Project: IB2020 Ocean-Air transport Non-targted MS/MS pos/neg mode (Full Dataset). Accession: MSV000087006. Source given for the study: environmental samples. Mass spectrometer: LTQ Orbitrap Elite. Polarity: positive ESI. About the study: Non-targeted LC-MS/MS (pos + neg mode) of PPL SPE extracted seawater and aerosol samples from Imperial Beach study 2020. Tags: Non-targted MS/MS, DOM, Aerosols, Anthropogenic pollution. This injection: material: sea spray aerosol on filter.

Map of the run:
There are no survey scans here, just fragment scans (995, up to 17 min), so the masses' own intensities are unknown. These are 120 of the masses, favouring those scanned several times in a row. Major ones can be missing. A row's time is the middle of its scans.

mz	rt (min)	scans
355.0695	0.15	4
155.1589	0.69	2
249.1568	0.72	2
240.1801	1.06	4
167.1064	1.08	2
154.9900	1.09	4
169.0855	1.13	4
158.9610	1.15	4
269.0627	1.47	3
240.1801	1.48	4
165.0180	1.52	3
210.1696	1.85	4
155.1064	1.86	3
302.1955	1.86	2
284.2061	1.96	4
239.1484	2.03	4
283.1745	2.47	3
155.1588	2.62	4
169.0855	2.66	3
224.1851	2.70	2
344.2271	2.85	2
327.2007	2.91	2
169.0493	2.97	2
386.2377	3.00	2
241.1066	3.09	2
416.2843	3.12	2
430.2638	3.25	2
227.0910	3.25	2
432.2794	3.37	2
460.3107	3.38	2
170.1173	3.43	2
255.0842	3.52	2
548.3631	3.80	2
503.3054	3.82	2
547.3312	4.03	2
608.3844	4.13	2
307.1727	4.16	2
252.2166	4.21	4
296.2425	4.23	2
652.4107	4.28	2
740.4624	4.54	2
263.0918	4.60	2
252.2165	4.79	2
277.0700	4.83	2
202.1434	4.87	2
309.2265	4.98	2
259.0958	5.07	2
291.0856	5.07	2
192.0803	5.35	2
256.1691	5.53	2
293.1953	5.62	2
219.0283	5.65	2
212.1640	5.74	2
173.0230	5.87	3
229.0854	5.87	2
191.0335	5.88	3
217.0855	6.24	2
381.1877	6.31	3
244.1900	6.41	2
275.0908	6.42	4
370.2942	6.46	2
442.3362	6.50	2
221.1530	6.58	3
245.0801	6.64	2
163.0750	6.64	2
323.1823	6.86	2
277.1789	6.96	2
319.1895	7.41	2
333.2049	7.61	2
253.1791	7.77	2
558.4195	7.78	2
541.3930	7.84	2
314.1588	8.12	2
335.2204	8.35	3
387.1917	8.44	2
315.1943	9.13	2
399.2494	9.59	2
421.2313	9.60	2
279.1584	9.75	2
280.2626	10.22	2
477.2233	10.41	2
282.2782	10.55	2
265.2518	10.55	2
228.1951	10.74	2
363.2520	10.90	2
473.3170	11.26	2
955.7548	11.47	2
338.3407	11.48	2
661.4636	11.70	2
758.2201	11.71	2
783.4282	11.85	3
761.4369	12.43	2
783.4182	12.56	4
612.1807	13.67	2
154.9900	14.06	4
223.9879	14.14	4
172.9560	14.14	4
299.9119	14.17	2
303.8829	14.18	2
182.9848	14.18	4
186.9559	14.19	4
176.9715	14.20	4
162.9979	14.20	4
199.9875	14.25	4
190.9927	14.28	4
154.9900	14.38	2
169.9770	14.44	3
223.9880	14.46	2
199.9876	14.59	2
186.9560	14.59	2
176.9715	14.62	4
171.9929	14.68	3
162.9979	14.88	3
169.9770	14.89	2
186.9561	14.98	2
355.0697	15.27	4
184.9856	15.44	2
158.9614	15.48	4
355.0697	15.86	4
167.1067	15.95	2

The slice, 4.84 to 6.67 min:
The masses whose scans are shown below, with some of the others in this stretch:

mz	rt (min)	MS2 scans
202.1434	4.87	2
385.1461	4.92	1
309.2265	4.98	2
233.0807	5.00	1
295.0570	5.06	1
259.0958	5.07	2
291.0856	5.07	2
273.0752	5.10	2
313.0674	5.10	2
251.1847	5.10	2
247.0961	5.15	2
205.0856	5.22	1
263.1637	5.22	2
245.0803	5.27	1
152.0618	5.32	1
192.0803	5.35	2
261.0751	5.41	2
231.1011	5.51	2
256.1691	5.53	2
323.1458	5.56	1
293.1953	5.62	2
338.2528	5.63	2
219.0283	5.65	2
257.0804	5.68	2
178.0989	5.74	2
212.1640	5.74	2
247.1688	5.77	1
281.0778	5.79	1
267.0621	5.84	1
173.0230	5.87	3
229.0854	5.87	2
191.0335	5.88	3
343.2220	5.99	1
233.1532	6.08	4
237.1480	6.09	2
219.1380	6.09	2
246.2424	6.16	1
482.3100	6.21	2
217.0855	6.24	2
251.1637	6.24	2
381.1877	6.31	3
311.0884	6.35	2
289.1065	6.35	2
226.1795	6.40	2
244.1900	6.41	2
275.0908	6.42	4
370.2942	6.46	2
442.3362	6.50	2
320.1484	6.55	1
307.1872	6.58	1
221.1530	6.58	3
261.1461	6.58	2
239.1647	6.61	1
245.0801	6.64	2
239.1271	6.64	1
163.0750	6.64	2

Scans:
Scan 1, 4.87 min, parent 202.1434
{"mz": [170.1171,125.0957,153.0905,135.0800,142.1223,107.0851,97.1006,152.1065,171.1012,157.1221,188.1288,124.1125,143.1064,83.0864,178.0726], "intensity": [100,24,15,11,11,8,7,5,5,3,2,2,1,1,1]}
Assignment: Likely formula C10H19NO3 ([M+H]+, ion C10H20NO3+). Likely class: Fatty Acyls.
Peaks:
- 171.1012 = C9H15O3+ loss of CH5N
- 170.1171 = C9H16NO2+ loss of CH4O
- 153.0905 = C9H13O2+
- 152.1065 = C9H14NO+
- 142.1223 = C8H16NO+ loss of C2H4O2
- 135.0800 = C9H11O+
- 125.0957 = C8H13O+ loss of C2H7NO2
- 107.0851 = C8H11+
- 97.1006 = C7H13+
Possible structures for C10H19NO3 [M+H]+ (probability):
- methyl 9-amino-9-oxononanoate, COC(=O)CCCCCCCC(N)=O (42%)
- 10-amino-10-oxodecanoic acid, NC(=O)CCCCCCCCC(=O)O (3%)
- 8-amino-3,6-dimethyl-8-oxooctanoic acid, CC(CCC(C)CC(=O)O)CC(N)=O (3%)
- other (52%)

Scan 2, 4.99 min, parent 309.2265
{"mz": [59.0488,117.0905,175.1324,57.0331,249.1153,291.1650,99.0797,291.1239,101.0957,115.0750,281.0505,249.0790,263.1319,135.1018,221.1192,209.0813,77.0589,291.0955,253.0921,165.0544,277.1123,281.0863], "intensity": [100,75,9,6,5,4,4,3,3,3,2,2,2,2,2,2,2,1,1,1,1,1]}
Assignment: Likely formula C15H32O6 ([M+H]+, ion C15H33O6+). Likely class: Organooxygen compounds.
Peaks:
- 175.1324 = C9H19O3+
- 117.0905 = C6H13O2+
- 59.0488 = C3H7O+
- 57.0331 = C3H5O+

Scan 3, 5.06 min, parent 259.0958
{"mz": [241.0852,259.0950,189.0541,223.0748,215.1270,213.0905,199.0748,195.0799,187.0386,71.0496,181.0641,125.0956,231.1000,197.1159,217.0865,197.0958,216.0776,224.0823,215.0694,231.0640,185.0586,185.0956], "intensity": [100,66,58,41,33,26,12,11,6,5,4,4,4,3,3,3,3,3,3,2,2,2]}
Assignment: Likely formula C15H14O4 ([M+H]+, ion C15H15O4+).
Peaks:
- 259.0950 = precursor
- 241.0852 = C15H13O3+ loss of H2O
- 223.0748 = C15H11O2+ loss of 2 H2O
- 213.0905 = C14H13O2+ loss of CH2O2
- 199.0748 = C13H11O2+ loss of C2H4O2
- 195.0799 = C14H11O+ loss of CH2O2 + H2O
- 189.0541 = C11H9O3+ loss of C4H6O
- 187.0386 = C11H7O3+ loss of C4H8O
- 181.0641 = C13H9O+ loss of C2H6O3
- 71.0496 = C4H7O+

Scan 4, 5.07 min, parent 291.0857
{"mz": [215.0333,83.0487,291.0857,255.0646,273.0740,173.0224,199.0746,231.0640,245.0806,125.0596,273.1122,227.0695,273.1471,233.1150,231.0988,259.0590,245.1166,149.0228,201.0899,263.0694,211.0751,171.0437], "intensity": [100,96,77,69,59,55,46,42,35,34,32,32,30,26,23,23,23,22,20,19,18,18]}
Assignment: Likely formula C15H14O6 ([M+H]+, ion C15H15O6+).
Peaks:
- 291.0857 = precursor
- 273.0740 = C15H13O5+ loss of H2O
- 259.0590 = C14H11O5+ loss of CH4O
- 255.0646 = C15H11O4+ loss of 2 H2O
- 245.0806 = C14H13O4+ loss of CH2O2
- 231.0640 = C13H11O4+ loss of C2H4O2
- 227.0695 = C14H11O3+ loss of CH2O2 + H2O
- 215.0333 = C12H7O4+ loss of C3H8O2
- 211.0751 = C14H11O2+ loss of CH4O4
- 201.0899 = C13H13O2+ loss of C2H2O4
- 199.0746 = C13H11O2+ loss of C2H4O4
- 171.0437 = C11H7O2+
- 149.0228 = C8H5O3+
- 125.0596 = C7H9O2+
- 83.0487 = C5H7O+

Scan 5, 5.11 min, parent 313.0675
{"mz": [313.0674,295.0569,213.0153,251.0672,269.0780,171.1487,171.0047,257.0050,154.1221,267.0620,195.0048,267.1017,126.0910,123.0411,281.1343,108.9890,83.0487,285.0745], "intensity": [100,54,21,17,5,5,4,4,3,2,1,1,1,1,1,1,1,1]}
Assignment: Elutes with scan 4, and together they fit one molecule, C15H14O6, as [M+H]+ there and [M+Na]+ here. That would make the ion C15H14NaO6+.
Peaks:
- 313.0674 = precursor
- 295.0569 = C15H12NaO5+ loss of H2O
- 269.0780 = C14H14NaO4+ loss of CO2
- 257.0050 = C11H6NaO6+ loss of C4H8
- 251.0672 = C14H12NaO3+ loss of CH2O3
- 213.0153 = C10H6NaO4+

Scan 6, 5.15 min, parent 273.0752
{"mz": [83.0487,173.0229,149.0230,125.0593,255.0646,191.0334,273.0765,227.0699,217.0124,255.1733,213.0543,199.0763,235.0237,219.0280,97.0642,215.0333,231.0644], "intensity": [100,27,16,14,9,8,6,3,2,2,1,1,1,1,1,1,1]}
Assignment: Comes out with scan 4, and together they fit one molecule, C15H14O6, as [M+H]+ there and [M+H-H2O]+ here. So this ion is probably C15H13O5+.
Peaks:
- 273.0765 = precursor
- 255.0646 = C15H11O4+ loss of H2O
- 191.0334 = C10H7O4+ loss of C5H6O
- 149.0230 = C8H5O3+
- 125.0593 = C7H9O2+
- 83.0487 = C5H7O+

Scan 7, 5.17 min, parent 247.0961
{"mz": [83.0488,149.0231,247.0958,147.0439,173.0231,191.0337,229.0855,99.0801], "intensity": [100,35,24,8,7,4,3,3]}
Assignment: Likely formula C14H14O4 ([M+H]+, ion C14H15O4+).
Peaks:
- 247.0958 = precursor
- 191.0337 = C10H7O4+ loss of C4H8
- 149.0231 = C8H5O3+ loss of C6H10O
- 147.0439 = C9H7O2+
- 83.0488 = C5H7O+

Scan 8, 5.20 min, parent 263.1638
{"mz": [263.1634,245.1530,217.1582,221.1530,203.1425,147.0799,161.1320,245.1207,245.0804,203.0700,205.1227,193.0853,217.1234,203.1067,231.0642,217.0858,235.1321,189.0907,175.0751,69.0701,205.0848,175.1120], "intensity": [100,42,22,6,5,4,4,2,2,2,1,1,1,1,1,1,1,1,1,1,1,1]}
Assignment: Ion formula C16H23O3+; adduct and structure open.
Peaks:
- 263.1634 = precursor
- 245.1530 = C16H21O2+ loss of H2O
- 221.1530 = C14H21O2+ loss of C2H2O
- 217.1582 = C15H21O+ loss of CH2O2
- 203.1425 = C14H19O+ loss of C2H4O2
- 161.1320 = C12H17+
- 147.0799 = C10H11O+

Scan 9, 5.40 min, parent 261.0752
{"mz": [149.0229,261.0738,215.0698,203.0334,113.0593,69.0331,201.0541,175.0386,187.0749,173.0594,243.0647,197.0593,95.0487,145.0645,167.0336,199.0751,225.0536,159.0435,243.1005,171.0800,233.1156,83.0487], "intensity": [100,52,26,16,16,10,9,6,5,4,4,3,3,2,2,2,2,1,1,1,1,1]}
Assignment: Ion formula C14H13O5+; adduct and structure open.
Peaks:
- 261.0738 = precursor
- 215.0698 = C13H11O3+ loss of CH2O2
- 203.0334 = C11H7O4+ loss of C3H6O
- 201.0541 = C12H9O3+ loss of C2H4O2
- 187.0749 = C12H11O2+ loss of C2H2O3
- 175.0386 = C10H7O3+ loss of C4H6O2
- 173.0594 = C11H9O2+ loss of C3H4O3
- 149.0229 = C8H5O3+
- 113.0593 = C6H9O2+
- 69.0331 = C4H5O+

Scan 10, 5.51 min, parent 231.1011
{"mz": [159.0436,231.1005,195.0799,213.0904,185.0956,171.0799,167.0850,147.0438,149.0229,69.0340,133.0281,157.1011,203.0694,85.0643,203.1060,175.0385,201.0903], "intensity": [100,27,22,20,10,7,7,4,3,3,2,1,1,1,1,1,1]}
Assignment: Ion formula C14H15O3+; adduct and structure open.
Peaks:
- 231.1005 = precursor
- 213.0904 = C14H13O2+ loss of H2O
- 195.0799 = C14H11O+ loss of 2 H2O
- 185.0956 = C13H13O+ loss of CH2O2
- 171.0799 = C12H11O+ loss of C2H4O2
- 167.0850 = C13H11+ loss of CH2O2 + H2O
- 159.0436 = C10H7O2+ loss of C4H8O
- 147.0438 = C9H7O2+ loss of C5H8O

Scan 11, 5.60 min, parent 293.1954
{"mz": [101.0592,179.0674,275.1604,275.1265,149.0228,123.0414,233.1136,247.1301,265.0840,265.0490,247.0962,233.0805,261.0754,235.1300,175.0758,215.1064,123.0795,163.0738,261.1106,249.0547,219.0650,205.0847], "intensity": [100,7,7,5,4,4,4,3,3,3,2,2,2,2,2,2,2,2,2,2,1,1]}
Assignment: Ion formula C14H29O6+; adduct and structure open.
Peaks:
- 101.0592 = C5H9O2+

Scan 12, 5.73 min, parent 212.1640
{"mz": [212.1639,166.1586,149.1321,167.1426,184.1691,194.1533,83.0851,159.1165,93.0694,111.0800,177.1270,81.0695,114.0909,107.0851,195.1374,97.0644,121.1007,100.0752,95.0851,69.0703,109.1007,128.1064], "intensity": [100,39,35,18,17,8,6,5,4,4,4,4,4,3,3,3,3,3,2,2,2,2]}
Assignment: Ion formula C12H22NO2+; adduct and structure open.
Peaks:
- 212.1639 = precursor
- 195.1374 = C12H19O2+ loss of NH3
- 194.1533 = C12H20NO+ loss of H2O
- 184.1691 = C11H22NO+ loss of CO
- 177.1270 = C12H17O+ loss of H2O + NH3
- 167.1426 = C11H19O+ loss of CH3NO
- 166.1586 = C11H20N+ loss of CH2O2
- 159.1165 = C12H15+ loss of 2 H2O + NH3
- 149.1321 = C11H17+ loss of CH5NO2
- 128.1064 = C7H14NO+ loss of C5H8O
- 121.1007 = C9H13+ loss of C3H9NO2
- 114.0909 = C6H12NO+ loss of C6H10O
- 111.0800 = C7H11O+
- 109.1007 = C8H13+
- 107.0851 = C8H11+
- 100.0752 = C5H10NO+
- 97.0644 = C6H9O+
- 95.0851 = C7H11+
- 93.0694 = C7H9+
- 83.0851 = C6H11+
- 81.0695 = C6H9+
- 69.0703 = C5H9+

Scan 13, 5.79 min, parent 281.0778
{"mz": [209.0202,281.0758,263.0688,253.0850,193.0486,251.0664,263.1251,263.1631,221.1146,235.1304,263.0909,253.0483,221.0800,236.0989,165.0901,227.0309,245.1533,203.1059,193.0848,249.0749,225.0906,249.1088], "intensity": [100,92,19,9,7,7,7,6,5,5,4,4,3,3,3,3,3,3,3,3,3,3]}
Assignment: Ion formula probably C15H14NaO4+.
Peaks:
- 281.0758 = precursor
- 251.0664 = C14H12NaO3+ loss of CH2O
- 209.0202 = C11H6NaO3+ loss of C4H8O
- 193.0486 = C10H9O4+ loss of C5H5Na

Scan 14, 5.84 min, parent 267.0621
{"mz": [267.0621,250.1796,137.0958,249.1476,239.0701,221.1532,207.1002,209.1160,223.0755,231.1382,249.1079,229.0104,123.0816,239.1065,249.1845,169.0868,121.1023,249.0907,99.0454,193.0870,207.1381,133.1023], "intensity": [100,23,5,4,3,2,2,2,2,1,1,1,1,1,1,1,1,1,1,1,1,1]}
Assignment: Ion formula probably C14H12NaO4+. This ion alone may not settle the call.

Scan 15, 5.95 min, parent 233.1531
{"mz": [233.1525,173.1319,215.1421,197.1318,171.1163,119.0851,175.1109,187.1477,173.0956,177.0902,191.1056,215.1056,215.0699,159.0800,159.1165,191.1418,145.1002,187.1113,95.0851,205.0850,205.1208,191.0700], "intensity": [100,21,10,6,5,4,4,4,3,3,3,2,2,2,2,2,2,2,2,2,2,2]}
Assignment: Ion formula C15H21O2+; adduct and structure open.
Peaks:
- 233.1525 = precursor
- 215.1421 = C15H19O+ loss of H2O
- 205.1208 = C13H17O2+ loss of C2H4
- 197.1318 = C15H17+ loss of 2 H2O
- 191.1418 = C13H19O+ loss of C2H2O
- 191.1056 = C12H15O2+ loss of C3H6
- 187.1477 = C14H19+ loss of CH2O2
- 187.1113 = C13H15O+ loss of C2H6O
- 177.0902 = C11H13O2+ loss of C4H8
- 175.1109 = C12H15O+ loss of C3H6O
- 173.1319 = C13H17+ loss of C2H4O2
- 173.0956 = C12H13O+ loss of C3H8O
- 171.1163 = C13H15+ loss of C2H6O2
- 159.1165 = C12H15+ loss of C3H6O2
- 159.0800 = C11H11O+ loss of C4H10O
- 145.1002 = C11H13+ loss of C4H8O2
- 119.0851 = C9H11+
- 95.0851 = C7H11+

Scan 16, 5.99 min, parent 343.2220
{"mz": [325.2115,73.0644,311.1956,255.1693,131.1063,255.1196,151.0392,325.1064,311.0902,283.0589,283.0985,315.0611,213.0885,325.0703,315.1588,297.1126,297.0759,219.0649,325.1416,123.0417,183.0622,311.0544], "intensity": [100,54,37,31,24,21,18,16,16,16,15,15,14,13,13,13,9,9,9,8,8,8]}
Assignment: Ion formula probably C17H31N2O5+.
Peaks:
- 325.2115 = C17H29N2O4+ loss of H2O
- 311.1956 = C16H27N2O4+ loss of CH4O
- 255.1693 = C13H23N2O3+ loss of C4H8O2
- 151.0392 = C8H7O3+
- 131.1063 = C7H15O2+
- 73.0644 = C4H9O+

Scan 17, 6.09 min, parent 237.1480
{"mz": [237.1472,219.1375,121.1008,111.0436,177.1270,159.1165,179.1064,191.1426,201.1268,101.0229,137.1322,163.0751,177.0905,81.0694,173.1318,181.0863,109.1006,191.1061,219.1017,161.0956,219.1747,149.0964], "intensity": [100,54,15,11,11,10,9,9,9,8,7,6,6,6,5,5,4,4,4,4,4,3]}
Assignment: Ion formula C14H21O3+; adduct and structure open.
Peaks:
- 237.1472 = precursor
- 219.1375 = C14H19O2+ loss of H2O
- 201.1268 = C14H17O+ loss of 2 H2O
- 191.1426 = C13H19O+ loss of CH2O2
- 191.1061 = C12H15O2+ loss of C2H6O
- 179.1064 = C11H15O2+ loss of C3H6O
- 177.1270 = C12H17O+ loss of C2H4O2
- 177.0905 = C11H13O2+ loss of C3H8O
- 173.1318 = C13H17+ loss of CH2O2 + H2O
- 163.0751 = C10H11O2+ loss of C4H10O
- 161.0956 = C11H13O+ loss of C3H8O2
- 159.1165 = C12H15+ loss of C2H6O3
- 149.0964 = C10H13O+ loss of C4H8O2
- 137.1322 = C10H17+
- 121.1008 = C9H13+
- 111.0436 = C6H7O2+
- 109.1006 = C8H13+
- 101.0229 = C4H5O3+
- 81.0694 = C6H9+

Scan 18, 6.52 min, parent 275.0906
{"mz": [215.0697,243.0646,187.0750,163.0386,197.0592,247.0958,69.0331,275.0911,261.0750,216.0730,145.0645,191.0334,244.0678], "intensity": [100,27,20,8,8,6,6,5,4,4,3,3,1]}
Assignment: Ion formula C15H15O5+; adduct and structure open.
Peaks:
- 275.0911 = precursor
- 247.0958 = C14H15O4+ loss of CO
- 243.0646 = C14H11O4+ loss of CH4O
- 215.0697 = C13H11O3+ loss of C2H4O2
- 197.0592 = C13H9O2+ loss of C2H6O3
- 187.0750 = C12H11O2+ loss of C3H4O3
- 163.0386 = C9H7O3+
- 69.0331 = C4H5O+

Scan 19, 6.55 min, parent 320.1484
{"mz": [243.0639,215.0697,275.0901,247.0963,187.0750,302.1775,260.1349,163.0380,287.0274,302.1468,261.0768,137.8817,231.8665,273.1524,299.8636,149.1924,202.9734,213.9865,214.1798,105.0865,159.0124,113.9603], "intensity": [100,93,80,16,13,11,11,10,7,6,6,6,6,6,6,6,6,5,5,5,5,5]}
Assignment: Ion formula C17H22NO5+; adduct and structure open.
Peaks:
- 275.0901 = C15H15O5+ loss of C2H7N
- 247.0963 = C14H15O4+ loss of C3H7NO
- 243.0639 = C14H11O4+
- 215.0697 = C13H11O3+
- 187.0750 = C12H11O2+
- 163.0380 = C9H7O3+

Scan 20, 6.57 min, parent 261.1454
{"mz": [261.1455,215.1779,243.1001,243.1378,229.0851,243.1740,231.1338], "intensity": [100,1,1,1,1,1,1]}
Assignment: Ion formula C14H22NaO3+; adduct and structure open. This ion alone may not settle the call.

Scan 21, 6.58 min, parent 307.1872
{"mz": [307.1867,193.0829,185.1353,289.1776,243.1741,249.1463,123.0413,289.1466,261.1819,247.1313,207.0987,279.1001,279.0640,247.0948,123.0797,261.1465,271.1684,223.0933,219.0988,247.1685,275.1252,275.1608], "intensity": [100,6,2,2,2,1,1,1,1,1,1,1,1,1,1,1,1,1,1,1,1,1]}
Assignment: Ion formula probably C16H28NaO4+. This ion alone may not settle the call.

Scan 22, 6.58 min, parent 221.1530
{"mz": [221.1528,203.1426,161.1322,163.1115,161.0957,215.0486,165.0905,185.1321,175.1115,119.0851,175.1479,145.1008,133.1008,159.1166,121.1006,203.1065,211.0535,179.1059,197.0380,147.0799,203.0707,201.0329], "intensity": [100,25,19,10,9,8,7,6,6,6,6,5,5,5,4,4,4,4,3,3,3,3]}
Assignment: Ion formula C14H21O2+; adduct and structure open.
Peaks:
- 221.1528 = precursor
- 203.1426 = C14H19O+ loss of H2O
- 185.1321 = C14H17+ loss of 2 H2O
- 179.1059 = C11H15O2+ loss of C3H6
- 175.1479 = C13H19+ loss of CH2O2
- 175.1115 = C12H15O+ loss of C2H6O
- 165.0905 = C10H13O2+ loss of C4H8
- 163.1115 = C11H15O+ loss of C3H6O
- 161.1322 = C12H17+ loss of C2H4O2
- 161.0957 = C11H13O+ loss of C3H8O
- 159.1166 = C12H15+ loss of C2H6O2
- 147.0799 = C10H11O+ loss of C4H10O
- 145.1008 = C11H13+ loss of C3H8O2
- 133.1008 = C10H13+ loss of C4H8O2
- 121.1006 = C9H13+
- 119.0851 = C9H11+

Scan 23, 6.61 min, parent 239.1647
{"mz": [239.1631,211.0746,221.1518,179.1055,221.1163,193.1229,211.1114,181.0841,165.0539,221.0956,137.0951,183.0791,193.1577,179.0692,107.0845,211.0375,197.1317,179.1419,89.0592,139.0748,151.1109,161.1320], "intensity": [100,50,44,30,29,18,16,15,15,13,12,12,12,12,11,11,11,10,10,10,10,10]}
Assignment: Ion formula probably C14H23O3+.
Peaks:
- 239.1631 = precursor
- 221.1518 = C14H21O2+ loss of H2O
- 193.1577 = C13H21O+ loss of CH2O2
- 179.1419 = C12H19O+ loss of C2H4O2
- 179.1055 = C11H15O2+ loss of C3H8O
- 161.1320 = C12H17+ loss of C2H6O3
- 151.1109 = C10H15O+ loss of C4H8O2
- 139.0748 = C8H11O2+
- 137.0951 = C9H13O+
- 107.0845 = C8H11+

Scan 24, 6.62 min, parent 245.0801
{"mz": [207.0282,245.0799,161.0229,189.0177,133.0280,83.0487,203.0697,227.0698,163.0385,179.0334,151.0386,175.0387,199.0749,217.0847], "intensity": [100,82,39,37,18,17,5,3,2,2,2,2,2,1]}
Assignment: Likely formula C14H12O4 ([M+H]+, ion C14H13O4+). Likely class: Coumarins and derivatives.
Peaks:
- 245.0799 = precursor
- 203.0697 = C12H11O3+ loss of C2H2O
- 161.0229 = C9H5O3+ loss of C5H8O
- 133.0280 = C8H5O2+
- 83.0487 = C5H7O+
Possible structures for C14H12O4 [M+H]+ (probability):
- CC1(C)CC(=O)c2c(ccc3ccc(=O)oc23)O1 (in silico) (12%)
- Graveolone, CC1(C)CC(=O)c2cc3ccc(=O)oc3cc2O1 (6%)
- 2,2-dimethyl-3H-pyrano[2,3-f]chromene-4,8-dione, CC1(C)CC(=O)c2ccc3oc(=O)ccc3c2O1 (4%)
- other (78%)

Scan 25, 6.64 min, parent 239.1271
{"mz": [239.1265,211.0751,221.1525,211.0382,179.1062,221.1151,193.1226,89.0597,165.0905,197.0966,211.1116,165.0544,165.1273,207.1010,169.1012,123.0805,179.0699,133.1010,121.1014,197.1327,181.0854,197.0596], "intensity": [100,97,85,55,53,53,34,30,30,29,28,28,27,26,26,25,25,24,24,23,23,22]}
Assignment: Ion formula C13H19O4+; adduct and structure open. This scan alone may not settle the call.

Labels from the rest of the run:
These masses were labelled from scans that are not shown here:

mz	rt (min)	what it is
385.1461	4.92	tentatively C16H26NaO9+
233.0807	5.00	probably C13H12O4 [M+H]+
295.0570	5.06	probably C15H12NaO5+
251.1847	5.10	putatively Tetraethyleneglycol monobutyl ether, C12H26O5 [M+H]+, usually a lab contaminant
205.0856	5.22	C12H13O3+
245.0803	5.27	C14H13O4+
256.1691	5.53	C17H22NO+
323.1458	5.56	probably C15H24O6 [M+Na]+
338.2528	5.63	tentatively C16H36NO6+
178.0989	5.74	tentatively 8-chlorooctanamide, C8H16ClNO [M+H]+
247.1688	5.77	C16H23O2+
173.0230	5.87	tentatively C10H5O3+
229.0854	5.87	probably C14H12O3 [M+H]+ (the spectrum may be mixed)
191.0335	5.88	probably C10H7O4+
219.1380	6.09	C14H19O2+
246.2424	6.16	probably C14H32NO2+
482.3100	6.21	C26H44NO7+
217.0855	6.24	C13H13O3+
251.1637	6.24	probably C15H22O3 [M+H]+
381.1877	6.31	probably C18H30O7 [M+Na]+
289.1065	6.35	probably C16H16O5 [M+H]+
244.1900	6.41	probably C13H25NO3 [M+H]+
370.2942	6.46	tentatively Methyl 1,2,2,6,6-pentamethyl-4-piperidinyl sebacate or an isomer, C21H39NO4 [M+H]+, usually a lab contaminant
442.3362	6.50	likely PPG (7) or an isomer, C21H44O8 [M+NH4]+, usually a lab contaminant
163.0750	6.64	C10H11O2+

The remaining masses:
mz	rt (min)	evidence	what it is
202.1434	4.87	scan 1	probably C10H19NO3 [M+H]+
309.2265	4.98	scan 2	probably C15H32O6 [M+H]+
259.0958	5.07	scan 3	probably C15H14O4 [M+H]+
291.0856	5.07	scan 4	probably C15H14O6 [M+H]+
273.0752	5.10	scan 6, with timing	probably [M+H-H2O]+ of the molecule that gives 291.0856 (C15H14O6)
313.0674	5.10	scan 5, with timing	probably [M+Na]+ of the molecule that gives 291.0856 (C15H14O6)
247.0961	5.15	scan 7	probably C14H14O4 [M+H]+
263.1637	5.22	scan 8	C16H23O3+
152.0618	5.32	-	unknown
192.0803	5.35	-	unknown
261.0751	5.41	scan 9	C14H13O5+
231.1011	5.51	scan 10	C14H15O3+
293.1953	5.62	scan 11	C14H29O6+
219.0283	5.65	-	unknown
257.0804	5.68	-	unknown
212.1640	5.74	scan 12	C12H22NO2+
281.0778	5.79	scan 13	tentatively C15H14NaO4+
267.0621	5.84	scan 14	tentatively C14H12NaO4+
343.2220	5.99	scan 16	tentatively C17H31N2O5+
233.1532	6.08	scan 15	C15H21O2+
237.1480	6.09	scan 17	C14H21O3+
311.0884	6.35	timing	probably [M+Na]+ of the molecule that gives 289.1065 (C16H16O5)
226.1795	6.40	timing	probably [M+H-H2O]+ of the molecule that gives 244.1900 (C13H25NO3)
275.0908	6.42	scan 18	C15H15O5+
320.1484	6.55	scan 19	C17H22NO5+
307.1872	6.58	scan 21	tentatively C16H28NaO4+
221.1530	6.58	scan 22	C14H21O2+
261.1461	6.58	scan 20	probably C14H22NaO3+
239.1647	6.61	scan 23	tentatively C14H23O3+
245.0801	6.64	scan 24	probably C14H12O4 [M+H]+
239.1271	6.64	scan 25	probably C13H19O4+

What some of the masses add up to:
- At 5.07 min, 3 masses probably come from one molecule, C15H14O6: 291.0856 [M+H]+, 313.0674 [M+Na]+ and 273.0752 [M+H-H2O]+.
- At 6.35 min, 2 masses probably come from one molecule, C16H16O5: 289.1065 [M+H]+ and 311.0884 [M+Na]+.
- At 6.41 min, 2 masses probably come from one molecule, C13H25NO3: 244.1900 [M+H]+ and 226.1795 [M+H-H2O]+.